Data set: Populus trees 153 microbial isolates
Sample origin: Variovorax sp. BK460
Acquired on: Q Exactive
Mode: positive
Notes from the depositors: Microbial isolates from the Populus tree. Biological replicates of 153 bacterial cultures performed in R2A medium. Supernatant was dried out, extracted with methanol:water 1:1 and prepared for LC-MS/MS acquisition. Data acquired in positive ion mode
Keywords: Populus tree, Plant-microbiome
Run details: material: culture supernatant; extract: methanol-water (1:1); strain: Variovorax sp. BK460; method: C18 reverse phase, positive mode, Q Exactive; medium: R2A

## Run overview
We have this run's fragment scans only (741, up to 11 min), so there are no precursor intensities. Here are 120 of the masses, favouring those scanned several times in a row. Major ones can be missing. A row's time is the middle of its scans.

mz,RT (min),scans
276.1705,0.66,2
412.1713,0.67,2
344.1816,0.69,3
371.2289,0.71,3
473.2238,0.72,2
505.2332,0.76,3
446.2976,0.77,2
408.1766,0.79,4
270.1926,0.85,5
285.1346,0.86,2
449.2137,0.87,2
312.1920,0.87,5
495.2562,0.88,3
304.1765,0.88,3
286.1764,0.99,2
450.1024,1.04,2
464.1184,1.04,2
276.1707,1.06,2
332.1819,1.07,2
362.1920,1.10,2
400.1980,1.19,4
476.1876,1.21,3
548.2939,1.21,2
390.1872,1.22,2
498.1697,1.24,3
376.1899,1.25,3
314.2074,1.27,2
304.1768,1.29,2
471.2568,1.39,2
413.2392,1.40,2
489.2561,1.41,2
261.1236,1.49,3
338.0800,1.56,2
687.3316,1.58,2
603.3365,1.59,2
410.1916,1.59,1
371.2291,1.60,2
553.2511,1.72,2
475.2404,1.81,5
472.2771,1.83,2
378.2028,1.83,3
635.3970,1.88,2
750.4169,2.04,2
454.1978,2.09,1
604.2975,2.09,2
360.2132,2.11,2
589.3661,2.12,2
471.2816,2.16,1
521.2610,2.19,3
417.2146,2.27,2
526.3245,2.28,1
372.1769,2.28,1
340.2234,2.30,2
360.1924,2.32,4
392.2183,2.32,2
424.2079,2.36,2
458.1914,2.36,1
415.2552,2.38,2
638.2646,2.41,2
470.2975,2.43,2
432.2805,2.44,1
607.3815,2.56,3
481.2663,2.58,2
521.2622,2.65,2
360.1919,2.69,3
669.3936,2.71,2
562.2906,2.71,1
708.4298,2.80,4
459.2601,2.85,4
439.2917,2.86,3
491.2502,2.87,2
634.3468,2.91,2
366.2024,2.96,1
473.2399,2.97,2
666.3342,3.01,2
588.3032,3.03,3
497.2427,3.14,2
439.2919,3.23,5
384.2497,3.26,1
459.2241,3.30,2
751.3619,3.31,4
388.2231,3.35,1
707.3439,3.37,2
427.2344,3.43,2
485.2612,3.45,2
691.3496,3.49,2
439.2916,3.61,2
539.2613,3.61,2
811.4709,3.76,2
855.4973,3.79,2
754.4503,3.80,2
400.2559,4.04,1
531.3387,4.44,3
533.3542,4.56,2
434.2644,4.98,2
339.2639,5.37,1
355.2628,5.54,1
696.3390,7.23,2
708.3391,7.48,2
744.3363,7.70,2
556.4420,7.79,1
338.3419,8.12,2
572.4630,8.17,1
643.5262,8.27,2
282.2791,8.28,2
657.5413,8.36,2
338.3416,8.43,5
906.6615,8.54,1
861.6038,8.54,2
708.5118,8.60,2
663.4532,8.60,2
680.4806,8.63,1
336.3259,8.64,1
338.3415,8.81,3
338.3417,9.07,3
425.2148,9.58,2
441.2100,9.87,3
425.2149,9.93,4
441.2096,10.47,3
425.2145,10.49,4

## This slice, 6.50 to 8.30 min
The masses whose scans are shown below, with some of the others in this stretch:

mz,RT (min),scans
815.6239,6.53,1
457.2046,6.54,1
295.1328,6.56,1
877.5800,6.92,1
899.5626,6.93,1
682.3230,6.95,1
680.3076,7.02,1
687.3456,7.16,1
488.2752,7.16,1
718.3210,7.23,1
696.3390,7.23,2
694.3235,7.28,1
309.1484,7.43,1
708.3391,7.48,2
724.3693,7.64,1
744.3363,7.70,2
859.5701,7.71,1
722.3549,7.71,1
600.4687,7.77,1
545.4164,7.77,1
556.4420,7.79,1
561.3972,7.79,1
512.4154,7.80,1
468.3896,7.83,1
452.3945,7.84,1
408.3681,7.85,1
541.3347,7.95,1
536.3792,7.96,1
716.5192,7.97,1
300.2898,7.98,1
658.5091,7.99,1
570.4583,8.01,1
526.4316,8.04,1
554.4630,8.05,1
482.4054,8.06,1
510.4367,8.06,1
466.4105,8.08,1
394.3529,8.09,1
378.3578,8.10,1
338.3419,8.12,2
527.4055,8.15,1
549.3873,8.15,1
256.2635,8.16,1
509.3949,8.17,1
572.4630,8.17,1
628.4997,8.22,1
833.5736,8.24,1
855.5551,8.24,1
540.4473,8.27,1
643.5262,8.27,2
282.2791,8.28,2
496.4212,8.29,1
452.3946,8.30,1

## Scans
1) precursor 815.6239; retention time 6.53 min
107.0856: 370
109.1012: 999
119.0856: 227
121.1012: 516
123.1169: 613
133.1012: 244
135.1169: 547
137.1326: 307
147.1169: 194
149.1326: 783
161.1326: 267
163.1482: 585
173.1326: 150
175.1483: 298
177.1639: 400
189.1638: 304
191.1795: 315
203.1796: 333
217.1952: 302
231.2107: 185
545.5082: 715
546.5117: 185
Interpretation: C46H87O11+; most likely C46H86O11 as [M+H]+. No structure assigned.
Fragment ions:
107.0856 C8H11+
109.1012 C8H13+
119.0856 C9H11+
121.1012 C9H13+
123.1169 C9H15+
133.1012 C10H13+
135.1169 C10H15+
137.1326 C10H17+
147.1169 C11H15+
149.1326 C11H17+
161.1326 C12H17+
163.1482 C12H19+
173.1326 C13H17+
175.1483 C13H19+
177.1639 C13H21+
189.1638 C14H21+
191.1795 C14H23+
203.1796 C15H23+
217.1952 C16H25+
231.2107 C17H27+

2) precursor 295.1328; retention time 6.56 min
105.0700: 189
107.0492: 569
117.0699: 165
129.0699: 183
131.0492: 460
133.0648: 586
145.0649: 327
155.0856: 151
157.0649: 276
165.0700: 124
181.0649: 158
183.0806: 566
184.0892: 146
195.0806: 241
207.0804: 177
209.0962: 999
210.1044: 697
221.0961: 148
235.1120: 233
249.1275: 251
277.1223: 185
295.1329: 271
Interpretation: Ion formula C19H19O3+; adduct and structure open.
Fragment ions:
105.0700 C8H9+ (C11H10O3 lost)
107.0492 C7H7O+ (C12H12O2 lost)
117.0699 C9H9+ (C10H10O3 lost)
129.0699 C10H9+ (C9H10O3 lost)
131.0492 C9H7O+ (C10H12O2 lost)
133.0648 C9H9O+ (C10H10O2 lost)
145.0649 C10H9O+ (C9H10O2 lost)
155.0856 C12H11+ (C7H8O3 lost)
157.0649 C11H9O+ (C8H10O2 lost)
165.0700 C13H9+ (C6H10O3 lost)
181.0649 C13H9O+ (C6H10O2 lost)
183.0806 C13H11O+ (C6H8O2 lost)
184.0892 C13H12O+•
195.0806 C14H11O+ (C5H8O2 lost)
207.0804 C15H11O+ (C4H8O2 lost)
209.0962 C15H13O+ (C4H6O2 lost)
210.1044 C15H14O+•
221.0961 C16H13O+ (C3H6O2 lost)
235.1120 C17H15O+ (C2H4O2 lost)
249.1275 C18H17O+ (CH2O2 lost)
277.1223 C19H17O2+ (H2O lost)
295.1329 C19H19O3+ (precursor)

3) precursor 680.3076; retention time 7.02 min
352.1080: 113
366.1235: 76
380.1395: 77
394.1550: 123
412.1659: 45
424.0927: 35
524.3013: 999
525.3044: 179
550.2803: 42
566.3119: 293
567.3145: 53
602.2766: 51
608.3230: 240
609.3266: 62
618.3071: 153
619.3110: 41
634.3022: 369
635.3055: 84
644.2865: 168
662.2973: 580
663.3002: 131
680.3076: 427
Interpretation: Neutral losses: H2O to 662.2973, 2 H2O to 644.2865, CH2O2 to 634.3022. Formula candidates: C37H45F2N3O5P+, score 0.47.

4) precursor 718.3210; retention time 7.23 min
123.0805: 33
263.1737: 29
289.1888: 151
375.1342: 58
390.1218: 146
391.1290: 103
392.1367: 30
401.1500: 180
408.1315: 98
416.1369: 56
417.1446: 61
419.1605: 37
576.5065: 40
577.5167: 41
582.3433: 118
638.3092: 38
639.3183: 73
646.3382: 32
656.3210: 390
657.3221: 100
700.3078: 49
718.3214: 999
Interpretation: C33H45FN7O10+ fits the precursor's mass; [M+H]+ of C33H44FN7O10. Structure not assigned.
Fragment ions:
123.0805 C8H11O+
390.1218 C17H17FN5O5+
639.3183 C32H42FN7O6+•
646.3382 C31H45FN7O7+ (C2O3 lost)
656.3210 C32H43FN7O7+ (CH2O3 lost)
700.3078 C33H43FN7O9+ (H2O lost)
718.3214 C33H45FN7O10+ (precursor)

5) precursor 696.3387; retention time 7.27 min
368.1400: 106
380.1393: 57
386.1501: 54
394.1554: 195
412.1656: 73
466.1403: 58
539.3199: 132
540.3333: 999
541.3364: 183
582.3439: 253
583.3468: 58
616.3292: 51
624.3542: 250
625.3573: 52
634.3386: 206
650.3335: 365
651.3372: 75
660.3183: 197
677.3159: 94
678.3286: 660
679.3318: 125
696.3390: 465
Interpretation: Ion C37H45F3N5O5+; neutral C37H44F3N5O5, RDBE 17; structure open.
Fragment ions:
624.3542 C35H45F3N5O2+ (C2O3 lost)
650.3335 C36H43F3N5O3+ (CH2O2 lost)
660.3183 C37H41F3N5O3+ (2 H2O lost)
678.3286 C37H43F3N5O4+ (H2O lost)
696.3390 C37H45F3N5O5+ (precursor)

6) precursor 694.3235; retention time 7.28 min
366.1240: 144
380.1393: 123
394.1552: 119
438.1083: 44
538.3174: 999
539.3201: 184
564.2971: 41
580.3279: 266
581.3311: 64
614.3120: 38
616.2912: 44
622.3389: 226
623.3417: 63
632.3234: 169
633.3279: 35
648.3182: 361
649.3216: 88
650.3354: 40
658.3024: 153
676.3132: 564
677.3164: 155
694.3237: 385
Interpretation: Neutral losses: H2O to 676.3132, 2 H2O to 658.3024, CH2O2 to 648.3182. Formula candidates: C38H47F2N3O5P+, score 0.48.

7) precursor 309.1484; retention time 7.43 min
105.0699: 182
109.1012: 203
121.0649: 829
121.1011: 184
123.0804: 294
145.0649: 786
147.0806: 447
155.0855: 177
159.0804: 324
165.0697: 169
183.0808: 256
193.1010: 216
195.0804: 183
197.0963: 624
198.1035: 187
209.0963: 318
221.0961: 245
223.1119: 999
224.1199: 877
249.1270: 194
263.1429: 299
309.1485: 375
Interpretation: Ion formula C20H21O3+; adduct and structure open.
Fragment ions:
105.0699 C8H9+
109.1012 C8H13+
121.0649 C8H9O+ (C12H12O2 lost)
121.1011 C9H13+ (C11H8O3 lost)
123.0804 C8H11O+ (C12H10O2 lost)
145.0649 C10H9O+ (C10H12O2 lost)
147.0806 C10H11O+ (C10H10O2 lost)
155.0855 C12H11+ (C8H10O3 lost)
159.0804 C11H11O+ (C9H10O2 lost)
165.0697 C13H9+ (C7H12O3 lost)
183.0808 C13H11O+ (C7H10O2 lost)
193.1010 C15H13+ (C5H8O3 lost)
195.0804 C14H11O+ (C6H10O2 lost)
197.0963 C14H13O+ (C6H8O2 lost)
198.1035 C14H14O+•
209.0963 C15H13O+ (C5H8O2 lost)
221.0961 C16H13O+ (C4H8O2 lost)
223.1119 C16H15O+ (C4H6O2 lost)
224.1199 C16H16O+•
249.1270 C18H17O+ (C2H4O2 lost)
263.1429 C19H19O+ (CH2O2 lost)
309.1485 C20H21O3+ (precursor)

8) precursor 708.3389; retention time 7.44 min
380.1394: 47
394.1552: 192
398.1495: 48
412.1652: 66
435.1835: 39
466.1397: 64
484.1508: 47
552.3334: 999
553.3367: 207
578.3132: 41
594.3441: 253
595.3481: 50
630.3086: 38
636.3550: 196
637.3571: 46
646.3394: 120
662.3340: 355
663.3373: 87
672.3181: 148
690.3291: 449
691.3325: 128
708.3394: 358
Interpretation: Neutral losses: H2O to 690.3291, 2 H2O to 672.3181, CH2O2 to 662.3340.

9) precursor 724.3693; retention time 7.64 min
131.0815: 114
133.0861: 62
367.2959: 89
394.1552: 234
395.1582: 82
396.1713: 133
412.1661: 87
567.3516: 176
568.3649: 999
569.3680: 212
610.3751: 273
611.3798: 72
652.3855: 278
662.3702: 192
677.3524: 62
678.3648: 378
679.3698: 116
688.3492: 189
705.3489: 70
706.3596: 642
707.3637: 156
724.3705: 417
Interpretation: Neutral losses: H2O to 706.3596, 2 H2O to 688.3492, CH2O2 to 678.3648. Small ions: 133.0861 C6H13O3+, 131.0815 C5H11N2O2+.

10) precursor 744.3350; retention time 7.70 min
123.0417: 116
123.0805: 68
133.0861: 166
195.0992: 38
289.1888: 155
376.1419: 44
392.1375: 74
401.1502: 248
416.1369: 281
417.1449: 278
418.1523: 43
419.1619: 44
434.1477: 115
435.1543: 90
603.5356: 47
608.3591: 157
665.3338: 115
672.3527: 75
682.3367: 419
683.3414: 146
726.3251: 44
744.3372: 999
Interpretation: Neutral losses: H2O to 726.3251. Small ions: 133.0861 C6H13O3+, 123.0805 C8H11O+. Possible markers: 133.0861 (polyethylene glycol unit). Formula candidates: C40H51NNaO11+, score 0.15.

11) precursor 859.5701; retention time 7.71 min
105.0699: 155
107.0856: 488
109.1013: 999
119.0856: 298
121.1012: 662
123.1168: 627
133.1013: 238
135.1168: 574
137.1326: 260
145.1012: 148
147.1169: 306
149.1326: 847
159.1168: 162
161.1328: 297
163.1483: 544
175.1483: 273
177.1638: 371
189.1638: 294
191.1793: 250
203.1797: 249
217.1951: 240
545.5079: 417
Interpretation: Small ions: 163.1483 C12H19+, 161.1328 C12H17+, 159.1168 C12H15+, 149.1326 C11H17+, 147.1169 C11H15+, 145.1012 C11H13+, 137.1326 C10H17+, 135.1168 C10H15+, 133.1013 C10H13+, 123.1168 C9H15+, 121.1012 C9H13+, 119.0856 C9H11+, 109.1013 C8H13+, 107.0856 C8H11+, 105.0699 C8H9+.

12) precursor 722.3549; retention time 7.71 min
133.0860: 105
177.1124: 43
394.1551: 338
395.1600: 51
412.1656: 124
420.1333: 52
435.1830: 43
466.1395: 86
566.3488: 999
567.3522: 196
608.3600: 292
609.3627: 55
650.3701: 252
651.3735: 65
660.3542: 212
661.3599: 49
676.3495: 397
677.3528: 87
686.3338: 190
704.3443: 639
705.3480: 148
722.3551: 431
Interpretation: Neutral losses: H2O to 704.3443, 2 H2O to 686.3338, CH2O2 to 676.3495. Small ions: 133.0860 C6H13O3+.

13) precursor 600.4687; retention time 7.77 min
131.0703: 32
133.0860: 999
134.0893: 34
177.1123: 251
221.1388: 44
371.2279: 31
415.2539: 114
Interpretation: [M+NH4]+ of C30H62O10; probably Polidocanol, CCCCCCCCCCCCOCCOCCOCCOCCOCCOCCOCCOCCOCCO or a near isomer.
Fragment ions:
133.0860 C6H13O3+
177.1123 C8H17O4+
221.1388 C10H21O5+
415.2539 C18H39O10+ (C12H27N lost)

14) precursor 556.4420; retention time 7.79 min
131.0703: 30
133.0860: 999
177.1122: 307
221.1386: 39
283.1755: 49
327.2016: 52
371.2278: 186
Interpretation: Tentatively Octaethylene glycol monododecyl ether, CCCCCCCCCCCCOCCOCCOCCOCCOCCOCCOCCOCCO or a related isomer (C28H58O9, [M+NH4]+).
Fragment ions:
133.0860 C6H13O3+
177.1122 C8H17O4+
283.1755 C12H27O7+
327.2016 C14H31O8+
371.2278 C16H35O9+ (C12H27N lost)

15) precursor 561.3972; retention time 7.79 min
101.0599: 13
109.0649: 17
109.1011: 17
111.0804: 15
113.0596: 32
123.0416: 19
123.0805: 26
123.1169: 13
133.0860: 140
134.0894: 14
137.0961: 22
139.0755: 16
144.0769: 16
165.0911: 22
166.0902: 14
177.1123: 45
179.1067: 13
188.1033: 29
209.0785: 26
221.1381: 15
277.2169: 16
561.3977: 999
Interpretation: Comes out with scan 14, and the two masses fit one molecule, C28H58O9, as [M+NH4]+ there and [M+Na]+ here. So this ion is probably C28H58NaO9+.
Fragment ions:
101.0599 C5H9O2+
109.0649 C7H9O+
109.1011 C8H13+
111.0804 C7H11O+
113.0596 C6H9O2+
123.0805 C8H11O+
123.1169 C9H15+
133.0860 C6H13O3+
137.0961 C9H13O+
139.0755 C8H11O2+
165.0911 C10H13O2+
177.1123 C8H17O4+
179.1067 C11H15O2+
221.1381 C10H21O5+
277.2169 C18H29O2+
561.3977 C28H58NaO9+ (precursor)
Candidates for C28H58O9 [M+Na]+, with the chance of each:
Octaethylene glycol monododecyl ether, CCCCCCCCCCCCOCCOCCOCCOCCOCCOCCOCCOCCO 50%
other 50%

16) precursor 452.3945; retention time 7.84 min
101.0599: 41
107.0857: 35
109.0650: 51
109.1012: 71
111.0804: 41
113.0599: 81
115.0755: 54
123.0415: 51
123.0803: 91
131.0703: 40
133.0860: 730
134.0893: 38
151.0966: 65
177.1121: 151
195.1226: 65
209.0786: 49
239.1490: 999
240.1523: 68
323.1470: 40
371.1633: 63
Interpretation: C24H54NO6+; most likely C24H50O6 as [M+NH4]+. No structure assigned.
Fragment ions:
101.0599 C5H9O2+
109.0650 C7H9O+
109.1012 C8H13+
111.0804 C7H11O+
113.0599 C6H9O2+
115.0755 C6H11O2+
123.0803 C8H11O+
151.0966 C6H15O4+
195.1226 C8H19O5+
239.1490 C10H23O6+

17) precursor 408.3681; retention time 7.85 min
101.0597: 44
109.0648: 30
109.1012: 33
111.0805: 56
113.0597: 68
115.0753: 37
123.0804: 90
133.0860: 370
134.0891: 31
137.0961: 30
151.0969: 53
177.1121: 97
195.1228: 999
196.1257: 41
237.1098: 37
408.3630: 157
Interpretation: Tentatively 2-[2-[2-(2-tetradecoxyethoxy)ethoxy]ethoxy]ethanol, CCCCCCCCCCCCCCOCCOCCOCCOCCO or a related isomer (C22H46O5, [M+NH4]+). Likely class: Organooxygen compounds.
Fragment ions:
101.0597 C5H9O2+
111.0805 C7H11O+
113.0597 C6H9O2+
123.0804 C8H11O+
151.0969 C6H15O4+
195.1228 C8H19O5+

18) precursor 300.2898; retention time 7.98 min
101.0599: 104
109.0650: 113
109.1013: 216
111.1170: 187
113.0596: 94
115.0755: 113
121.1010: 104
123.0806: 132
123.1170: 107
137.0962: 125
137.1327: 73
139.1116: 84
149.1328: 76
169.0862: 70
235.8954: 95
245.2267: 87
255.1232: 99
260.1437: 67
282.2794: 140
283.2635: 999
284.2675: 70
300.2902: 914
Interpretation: Ion formula C18H38NO2+; adduct and structure open.
Fragment ions:
101.0599 C5H9O2+ (C13H29N lost)
109.0650 C7H9O+
109.1013 C8H13+
111.1170 C8H15+ (C10H23NO2 lost)
113.0596 C6H9O2+
115.0755 C6H11O2+ (C12H27N lost)
121.1010 C9H13+
123.0806 C8H11O+
123.1170 C9H15+
137.0962 C9H13O+
137.1327 C10H17+
139.1116 C9H15O+
149.1328 C11H17+
282.2794 C18H36NO+ (H2O lost)
283.2635 C18H35O2+ (NH3 lost)
300.2902 C18H38NO2+ (precursor)
Candidates for C18H37NO2 [M+H]+, with the chance of each:
Palmitoylethanolamide, CCCCCCCCCCCCCCCC(=O)NCCO 12%
other 88%

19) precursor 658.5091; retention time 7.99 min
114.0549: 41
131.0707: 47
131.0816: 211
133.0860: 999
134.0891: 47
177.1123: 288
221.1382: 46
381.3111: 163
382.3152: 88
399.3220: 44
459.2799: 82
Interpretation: Best ion formula, uncertain: C33H72NO11+. A better scan would help confirm this.
Fragment ions:
131.0707 C6H11O3+
133.0860 C6H13O3+
177.1123 C8H17O4+
221.1382 C10H21O5+
459.2799 C20H43O11+ (C13H29N lost)
Candidates for C33H68O11 [M+NH4]+, with the chance of each:
CCCCCCCCCCCC(C)OCCOCCOCCOCCOCCOCCOCCOCCOCCOCCO 10%
C13-Alcohol-10-ethoxylate, CCCCCCCCCCCCCOCCOCCOCCOCCOCCOCCOCCOCCOCCOCCO 6%
other 84%

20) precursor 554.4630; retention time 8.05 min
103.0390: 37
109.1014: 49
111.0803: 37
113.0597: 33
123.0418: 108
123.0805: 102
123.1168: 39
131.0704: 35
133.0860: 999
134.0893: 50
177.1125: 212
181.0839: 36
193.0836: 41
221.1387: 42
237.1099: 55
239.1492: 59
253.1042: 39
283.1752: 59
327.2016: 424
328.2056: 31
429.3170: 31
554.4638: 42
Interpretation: Small ions: 133.0860 C6H13O3+, 123.0805 C8H11O+. Possible markers: 133.0860 (polyethylene glycol unit).

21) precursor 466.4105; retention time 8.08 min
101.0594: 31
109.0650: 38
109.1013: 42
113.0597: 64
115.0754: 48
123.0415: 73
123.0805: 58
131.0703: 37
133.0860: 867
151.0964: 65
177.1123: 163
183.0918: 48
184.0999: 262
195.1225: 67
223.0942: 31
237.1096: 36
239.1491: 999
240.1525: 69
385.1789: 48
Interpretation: Best ion formula, uncertain: C25H56NO6+.
Fragment ions:
109.1013 C8H13+
113.0597 C6H9O2+
115.0754 C6H11O2+
123.0805 C8H11O+
151.0964 C6H15O4+
195.1225 C8H19O5+
239.1491 C10H23O6+
Candidates for C25H52O6 [M+NH4]+, with the chance of each:
CCCCCCCCCCCCCCCOCCOCCOCCOCCOCCO 22%
CCCCCCCCCCCCCC(C)OCCOCCOCCOCCOCCO (in silico) 3%
other 75%

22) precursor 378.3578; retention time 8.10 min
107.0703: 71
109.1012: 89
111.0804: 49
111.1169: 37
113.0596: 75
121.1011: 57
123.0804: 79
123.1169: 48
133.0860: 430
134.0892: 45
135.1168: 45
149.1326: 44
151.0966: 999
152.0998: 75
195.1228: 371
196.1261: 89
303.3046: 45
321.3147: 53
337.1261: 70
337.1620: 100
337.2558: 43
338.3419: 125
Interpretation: Tentatively 2-[2-(2-pentadecoxyethoxy)ethoxy]ethanol, CCCCCCCCCCCCCCCOCCOCCOCCO or a related isomer (C21H44O4, [M+NH4]+).
Fragment ions:
107.0703 C4H11O3+
109.1012 C8H13+
111.0804 C7H11O+
113.0596 C6H9O2+
121.1011 C9H13+
123.0804 C8H11O+
123.1169 C9H15+
135.1168 C10H15+
149.1326 C11H17+
151.0966 C6H15O4+

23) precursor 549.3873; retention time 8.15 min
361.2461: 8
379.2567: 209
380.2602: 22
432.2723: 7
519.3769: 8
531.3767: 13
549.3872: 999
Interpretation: Best ion formula, uncertain: C29H54N2NaO6+.
Fragment ions:
379.2567 C19H36N2NaO4+ (C10H18O2 lost)
531.3767 C29H52N2NaO5+ (H2O lost)
549.3872 C29H54N2NaO6+ (precursor)

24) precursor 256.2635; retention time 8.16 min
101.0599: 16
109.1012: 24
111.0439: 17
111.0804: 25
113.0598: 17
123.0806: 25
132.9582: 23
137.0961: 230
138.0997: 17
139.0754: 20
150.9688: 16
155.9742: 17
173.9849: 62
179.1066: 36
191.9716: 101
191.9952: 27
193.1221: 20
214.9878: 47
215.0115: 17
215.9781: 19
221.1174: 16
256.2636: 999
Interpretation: Best ion formula, uncertain: C16H34NO+. The call may need more than this one scan.

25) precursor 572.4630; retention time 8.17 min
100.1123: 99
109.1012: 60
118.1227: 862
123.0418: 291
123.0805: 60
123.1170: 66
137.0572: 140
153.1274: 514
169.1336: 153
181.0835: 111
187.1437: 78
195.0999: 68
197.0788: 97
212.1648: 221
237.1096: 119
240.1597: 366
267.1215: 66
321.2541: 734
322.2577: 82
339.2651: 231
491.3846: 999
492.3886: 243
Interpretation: Best ion formula, uncertain: C31H62N3O6+.
Fragment ions:
100.1123 C6H14N+
109.1012 C8H13+
118.1227 C6H16NO+
123.0418 C5H5N3O+•
123.0805 C8H11O+
123.1170 C9H15+
153.1274 C10H17O+
169.1336 C9H17N2O+
187.1437 C9H19N2O2+
212.1648 C12H22NO2+
240.1597 C13H22NO3+
339.2651 C19H35N2O3+
491.3846 C29H51N2O4+

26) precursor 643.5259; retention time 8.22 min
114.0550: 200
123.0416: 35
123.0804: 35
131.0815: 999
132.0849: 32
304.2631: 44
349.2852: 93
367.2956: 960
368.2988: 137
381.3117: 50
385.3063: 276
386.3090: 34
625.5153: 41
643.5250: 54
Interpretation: C36H71N2O7+; most likely C36H70N2O7 as [M+H]+. No structure assigned. Likely class: Carboxylic acids and derivatives.
Fragment ions:
114.0550 C5H8NO2+
131.0815 C5H11N2O2+
304.2631 C20H34NO+
349.2852 C21H37N2O2+
367.2956 C21H39N2O3+
381.3117 C22H41N2O3+
385.3063 C21H41N2O4+
625.5153 C36H69N2O6+ (H2O lost)
643.5250 C36H71N2O7+ (precursor)

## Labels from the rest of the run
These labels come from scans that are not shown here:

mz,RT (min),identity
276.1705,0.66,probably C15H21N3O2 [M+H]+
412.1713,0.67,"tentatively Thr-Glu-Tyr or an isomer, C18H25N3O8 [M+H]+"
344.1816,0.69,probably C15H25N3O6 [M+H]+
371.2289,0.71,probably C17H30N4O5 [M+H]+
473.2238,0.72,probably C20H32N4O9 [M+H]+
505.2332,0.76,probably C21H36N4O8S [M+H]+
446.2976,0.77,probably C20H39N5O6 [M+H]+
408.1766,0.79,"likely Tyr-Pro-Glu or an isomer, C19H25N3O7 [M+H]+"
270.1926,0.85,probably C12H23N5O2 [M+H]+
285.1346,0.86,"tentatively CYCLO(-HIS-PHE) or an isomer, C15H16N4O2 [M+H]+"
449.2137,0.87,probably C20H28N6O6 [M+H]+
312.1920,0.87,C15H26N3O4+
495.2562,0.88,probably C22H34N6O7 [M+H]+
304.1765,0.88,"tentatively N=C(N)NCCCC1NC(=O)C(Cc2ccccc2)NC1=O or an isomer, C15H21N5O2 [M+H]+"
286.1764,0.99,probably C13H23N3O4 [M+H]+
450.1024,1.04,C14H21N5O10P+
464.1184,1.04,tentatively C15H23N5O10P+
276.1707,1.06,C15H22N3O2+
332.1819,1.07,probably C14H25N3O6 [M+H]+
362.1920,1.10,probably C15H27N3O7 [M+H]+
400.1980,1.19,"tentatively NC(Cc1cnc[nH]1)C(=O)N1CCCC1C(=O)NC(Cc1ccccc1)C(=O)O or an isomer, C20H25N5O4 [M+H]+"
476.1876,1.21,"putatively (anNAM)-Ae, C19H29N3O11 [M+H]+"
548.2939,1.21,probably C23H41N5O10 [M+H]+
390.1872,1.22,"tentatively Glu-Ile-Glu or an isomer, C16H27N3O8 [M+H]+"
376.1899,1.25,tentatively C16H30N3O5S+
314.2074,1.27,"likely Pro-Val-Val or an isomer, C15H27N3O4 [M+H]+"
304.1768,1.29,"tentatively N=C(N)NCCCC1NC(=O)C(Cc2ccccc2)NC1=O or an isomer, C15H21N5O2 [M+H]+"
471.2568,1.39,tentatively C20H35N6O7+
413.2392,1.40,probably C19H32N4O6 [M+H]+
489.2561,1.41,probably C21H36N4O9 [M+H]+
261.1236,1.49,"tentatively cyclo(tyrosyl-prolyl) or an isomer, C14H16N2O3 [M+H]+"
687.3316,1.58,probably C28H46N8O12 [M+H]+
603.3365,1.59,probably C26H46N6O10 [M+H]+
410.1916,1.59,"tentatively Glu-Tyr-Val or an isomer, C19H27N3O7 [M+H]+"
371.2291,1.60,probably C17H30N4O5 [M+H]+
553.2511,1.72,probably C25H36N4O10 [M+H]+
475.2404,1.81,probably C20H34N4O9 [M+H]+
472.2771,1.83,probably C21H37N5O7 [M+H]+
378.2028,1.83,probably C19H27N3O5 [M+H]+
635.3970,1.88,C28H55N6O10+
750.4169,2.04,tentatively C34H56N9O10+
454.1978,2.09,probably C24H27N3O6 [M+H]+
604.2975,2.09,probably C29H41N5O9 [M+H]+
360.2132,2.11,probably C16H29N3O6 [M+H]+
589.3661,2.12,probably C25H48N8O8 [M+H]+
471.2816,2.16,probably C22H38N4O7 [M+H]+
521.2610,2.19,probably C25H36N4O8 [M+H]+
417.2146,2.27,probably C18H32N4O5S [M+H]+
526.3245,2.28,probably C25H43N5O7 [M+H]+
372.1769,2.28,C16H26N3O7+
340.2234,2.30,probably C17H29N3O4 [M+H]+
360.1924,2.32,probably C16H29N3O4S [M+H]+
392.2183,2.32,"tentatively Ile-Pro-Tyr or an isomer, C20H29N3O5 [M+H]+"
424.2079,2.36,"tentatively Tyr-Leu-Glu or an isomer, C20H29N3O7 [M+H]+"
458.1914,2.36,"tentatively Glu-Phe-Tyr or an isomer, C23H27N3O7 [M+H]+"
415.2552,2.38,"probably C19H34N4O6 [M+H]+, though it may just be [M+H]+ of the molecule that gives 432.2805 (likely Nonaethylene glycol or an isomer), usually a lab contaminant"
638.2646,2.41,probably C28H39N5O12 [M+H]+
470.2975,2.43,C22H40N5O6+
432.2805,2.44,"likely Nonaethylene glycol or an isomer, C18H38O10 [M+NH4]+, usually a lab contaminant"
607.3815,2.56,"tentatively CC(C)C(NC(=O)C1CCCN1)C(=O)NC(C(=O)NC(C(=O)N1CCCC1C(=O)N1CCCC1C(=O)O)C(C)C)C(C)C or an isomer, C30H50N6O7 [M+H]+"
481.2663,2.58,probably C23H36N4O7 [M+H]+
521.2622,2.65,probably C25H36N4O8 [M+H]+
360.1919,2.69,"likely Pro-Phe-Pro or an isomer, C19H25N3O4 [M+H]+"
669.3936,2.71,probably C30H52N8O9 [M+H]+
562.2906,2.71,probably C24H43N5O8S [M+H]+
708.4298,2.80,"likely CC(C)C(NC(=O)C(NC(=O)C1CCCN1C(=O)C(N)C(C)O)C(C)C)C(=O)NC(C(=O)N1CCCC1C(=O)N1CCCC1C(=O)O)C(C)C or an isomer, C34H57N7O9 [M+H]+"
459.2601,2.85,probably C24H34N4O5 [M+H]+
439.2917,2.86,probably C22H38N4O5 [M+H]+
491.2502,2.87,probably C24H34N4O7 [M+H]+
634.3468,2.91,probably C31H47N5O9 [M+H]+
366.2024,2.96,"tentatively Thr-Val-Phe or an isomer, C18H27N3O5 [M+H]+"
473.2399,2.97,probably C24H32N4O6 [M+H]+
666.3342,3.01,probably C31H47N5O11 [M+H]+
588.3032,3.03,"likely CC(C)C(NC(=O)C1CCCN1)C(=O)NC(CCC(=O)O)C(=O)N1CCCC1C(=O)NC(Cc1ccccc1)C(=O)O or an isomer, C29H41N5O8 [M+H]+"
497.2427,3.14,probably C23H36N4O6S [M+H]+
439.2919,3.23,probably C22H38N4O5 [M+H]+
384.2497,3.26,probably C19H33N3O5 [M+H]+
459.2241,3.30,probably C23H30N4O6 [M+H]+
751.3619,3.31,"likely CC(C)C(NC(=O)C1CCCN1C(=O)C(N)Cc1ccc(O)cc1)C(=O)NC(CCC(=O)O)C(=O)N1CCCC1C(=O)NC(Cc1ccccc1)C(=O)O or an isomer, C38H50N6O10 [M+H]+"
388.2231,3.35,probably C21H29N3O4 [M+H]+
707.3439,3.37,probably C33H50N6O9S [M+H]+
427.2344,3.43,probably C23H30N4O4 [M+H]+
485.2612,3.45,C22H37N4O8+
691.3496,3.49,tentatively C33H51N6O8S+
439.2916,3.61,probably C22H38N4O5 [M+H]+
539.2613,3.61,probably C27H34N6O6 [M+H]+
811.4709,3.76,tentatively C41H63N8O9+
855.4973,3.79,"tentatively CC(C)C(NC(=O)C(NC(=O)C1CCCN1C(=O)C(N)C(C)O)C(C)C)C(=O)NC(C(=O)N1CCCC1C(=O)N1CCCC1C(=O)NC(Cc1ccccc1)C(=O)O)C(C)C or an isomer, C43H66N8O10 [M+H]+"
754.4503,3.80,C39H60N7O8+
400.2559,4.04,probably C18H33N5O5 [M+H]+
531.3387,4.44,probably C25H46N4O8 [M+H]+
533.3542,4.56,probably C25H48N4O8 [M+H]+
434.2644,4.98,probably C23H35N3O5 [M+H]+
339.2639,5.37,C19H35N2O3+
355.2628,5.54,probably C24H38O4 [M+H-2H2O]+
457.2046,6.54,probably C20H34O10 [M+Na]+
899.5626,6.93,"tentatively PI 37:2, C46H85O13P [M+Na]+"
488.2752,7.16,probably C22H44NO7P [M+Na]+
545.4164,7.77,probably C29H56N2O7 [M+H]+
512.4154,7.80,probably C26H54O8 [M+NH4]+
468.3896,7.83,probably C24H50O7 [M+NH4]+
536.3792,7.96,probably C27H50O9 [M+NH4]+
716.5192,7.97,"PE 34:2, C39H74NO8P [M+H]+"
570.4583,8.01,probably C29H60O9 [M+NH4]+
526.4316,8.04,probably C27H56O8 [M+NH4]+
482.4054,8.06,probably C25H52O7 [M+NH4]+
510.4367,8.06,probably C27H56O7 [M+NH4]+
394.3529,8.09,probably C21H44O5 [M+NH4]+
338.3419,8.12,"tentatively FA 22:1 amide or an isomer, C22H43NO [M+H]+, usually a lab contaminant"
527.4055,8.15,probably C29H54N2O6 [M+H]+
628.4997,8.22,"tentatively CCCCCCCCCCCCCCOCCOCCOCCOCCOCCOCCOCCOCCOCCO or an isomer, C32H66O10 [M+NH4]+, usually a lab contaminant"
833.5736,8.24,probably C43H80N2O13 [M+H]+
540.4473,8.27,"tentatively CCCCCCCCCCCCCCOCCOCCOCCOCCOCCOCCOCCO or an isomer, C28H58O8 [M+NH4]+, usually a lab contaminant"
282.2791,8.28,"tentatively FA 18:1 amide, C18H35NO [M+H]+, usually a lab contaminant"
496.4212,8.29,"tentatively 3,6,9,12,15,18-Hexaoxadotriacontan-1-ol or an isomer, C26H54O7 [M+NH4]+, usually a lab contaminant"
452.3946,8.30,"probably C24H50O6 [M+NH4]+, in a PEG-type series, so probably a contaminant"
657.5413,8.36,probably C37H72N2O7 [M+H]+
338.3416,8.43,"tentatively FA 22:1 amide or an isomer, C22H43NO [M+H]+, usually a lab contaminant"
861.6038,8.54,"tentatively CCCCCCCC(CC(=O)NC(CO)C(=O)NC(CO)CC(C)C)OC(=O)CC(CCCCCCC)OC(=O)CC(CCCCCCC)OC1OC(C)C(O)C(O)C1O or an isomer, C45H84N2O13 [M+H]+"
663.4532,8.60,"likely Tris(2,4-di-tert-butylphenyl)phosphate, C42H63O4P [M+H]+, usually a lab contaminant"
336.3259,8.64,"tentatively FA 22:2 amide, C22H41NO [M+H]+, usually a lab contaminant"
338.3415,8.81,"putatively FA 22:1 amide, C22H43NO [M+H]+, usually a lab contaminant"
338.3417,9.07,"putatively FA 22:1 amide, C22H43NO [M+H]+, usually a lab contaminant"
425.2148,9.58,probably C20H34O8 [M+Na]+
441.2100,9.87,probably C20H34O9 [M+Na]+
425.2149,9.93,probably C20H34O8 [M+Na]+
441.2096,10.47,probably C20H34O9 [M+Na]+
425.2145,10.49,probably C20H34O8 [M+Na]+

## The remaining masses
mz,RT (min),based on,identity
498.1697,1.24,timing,probably [M+Na]+ of the molecule that gives 476.1876 (putatively (anNAM)-Ae)
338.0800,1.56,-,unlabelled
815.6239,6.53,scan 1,probably C46H86O11 [M+H]+
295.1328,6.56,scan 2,C19H19O3+
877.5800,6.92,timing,probably [M+H]+ of the molecule that gives 899.5626 (tentatively PI 37:2)
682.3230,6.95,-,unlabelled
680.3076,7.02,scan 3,unlabelled
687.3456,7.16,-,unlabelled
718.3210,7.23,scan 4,probably C33H44FN7O10 [M+H]+
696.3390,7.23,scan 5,C37H45F3N5O5+
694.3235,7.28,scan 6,unlabelled
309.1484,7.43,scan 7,C20H21O3+
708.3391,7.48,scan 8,unlabelled
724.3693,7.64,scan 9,unlabelled
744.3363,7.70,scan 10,unlabelled
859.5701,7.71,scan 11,unlabelled
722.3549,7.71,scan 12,unlabelled
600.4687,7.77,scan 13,"likely Polidocanol or an isomer, C30H62O10 [M+NH4]+, usually a lab contaminant"
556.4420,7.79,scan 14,"tentatively Octaethylene glycol monododecyl ether or an isomer, C28H58O9 [M+NH4]+, usually a lab contaminant"
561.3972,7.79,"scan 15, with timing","probably [M+Na]+ of the molecule that gives 556.4420 (tentatively Octaethylene glycol monododecyl ether or an isomer), usually a lab contaminant"
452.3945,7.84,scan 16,probably C24H50O6 [M+NH4]+
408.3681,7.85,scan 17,"tentatively 2-[2-[2-(2-tetradecoxyethoxy)ethoxy]ethoxy]ethanol or an isomer, C22H46O5 [M+NH4]+, usually a lab contaminant"
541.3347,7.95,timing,probably [M+Na]+ of the molecule that gives 536.3792 (C27H50O9)
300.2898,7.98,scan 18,C18H38NO2+
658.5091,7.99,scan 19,tentatively C33H72NO11+
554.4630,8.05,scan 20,unlabelled
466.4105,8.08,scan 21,tentatively C25H56NO6+
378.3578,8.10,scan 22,"tentatively 2-[2-(2-pentadecoxyethoxy)ethoxy]ethanol or an isomer, C21H44O4 [M+NH4]+, usually a lab contaminant"
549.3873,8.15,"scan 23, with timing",probably [M+Na]+ of the molecule that gives 527.4055 (C29H54N2O6)
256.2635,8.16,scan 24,tentatively C16H34NO+
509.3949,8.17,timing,probably [M+H-H2O]+ of the molecule that gives 527.4055 (C29H54N2O6)
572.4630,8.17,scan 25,tentatively C31H62N3O6+
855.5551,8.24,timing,probably [M+Na]+ of the molecule that gives 833.5736 (C43H80N2O13)
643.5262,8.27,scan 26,probably C36H70N2O7 [M+H]+
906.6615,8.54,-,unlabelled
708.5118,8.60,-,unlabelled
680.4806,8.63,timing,"probably [M+NH4]+ of the molecule that gives 663.4532 (likely Tris(2,4-di-tert-butylphenyl)phosphate), usually a lab contaminant"

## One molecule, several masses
- At 1.21 min, 2 masses probably come from one molecule, putatively (anNAM)-Ae (C19H29N3O11): 476.1876 [M+H]+ and 498.1697 [M+Na]+.
- At 6.93 min, 2 masses probably come from one molecule, tentatively PI 37:2 (C46H85O13P): 899.5626 [M+Na]+ and 877.5800 [M+H]+.
- At 7.79 min, 2 masses probably come from one molecule, tentatively Octaethylene glycol monododecyl ether or an isomer (C28H58O9), usually a lab contaminant: 556.4420 [M+NH4]+ and 561.3972 [M+Na]+.
- At 7.96 min, 2 masses probably come from one molecule, C27H50O9: 536.3792 [M+NH4]+ and 541.3347 [M+Na]+.
- At 8.15 min, 3 masses probably come from one molecule, C29H54N2O6: 527.4055 [M+H]+, 549.3873 [M+Na]+ and 509.3949 [M+H-H2O]+.
- At 8.24 min, 2 masses probably come from one molecule, C43H80N2O13: 833.5736 [M+H]+ and 855.5551 [M+Na]+.
- At 8.60 min, 2 masses probably come from one molecule, likely Tris(2,4-di-tert-butylphenyl)phosphate (C42H63O4P), usually a lab contaminant: 663.4532 [M+H]+ and 680.4806 [M+NH4]+.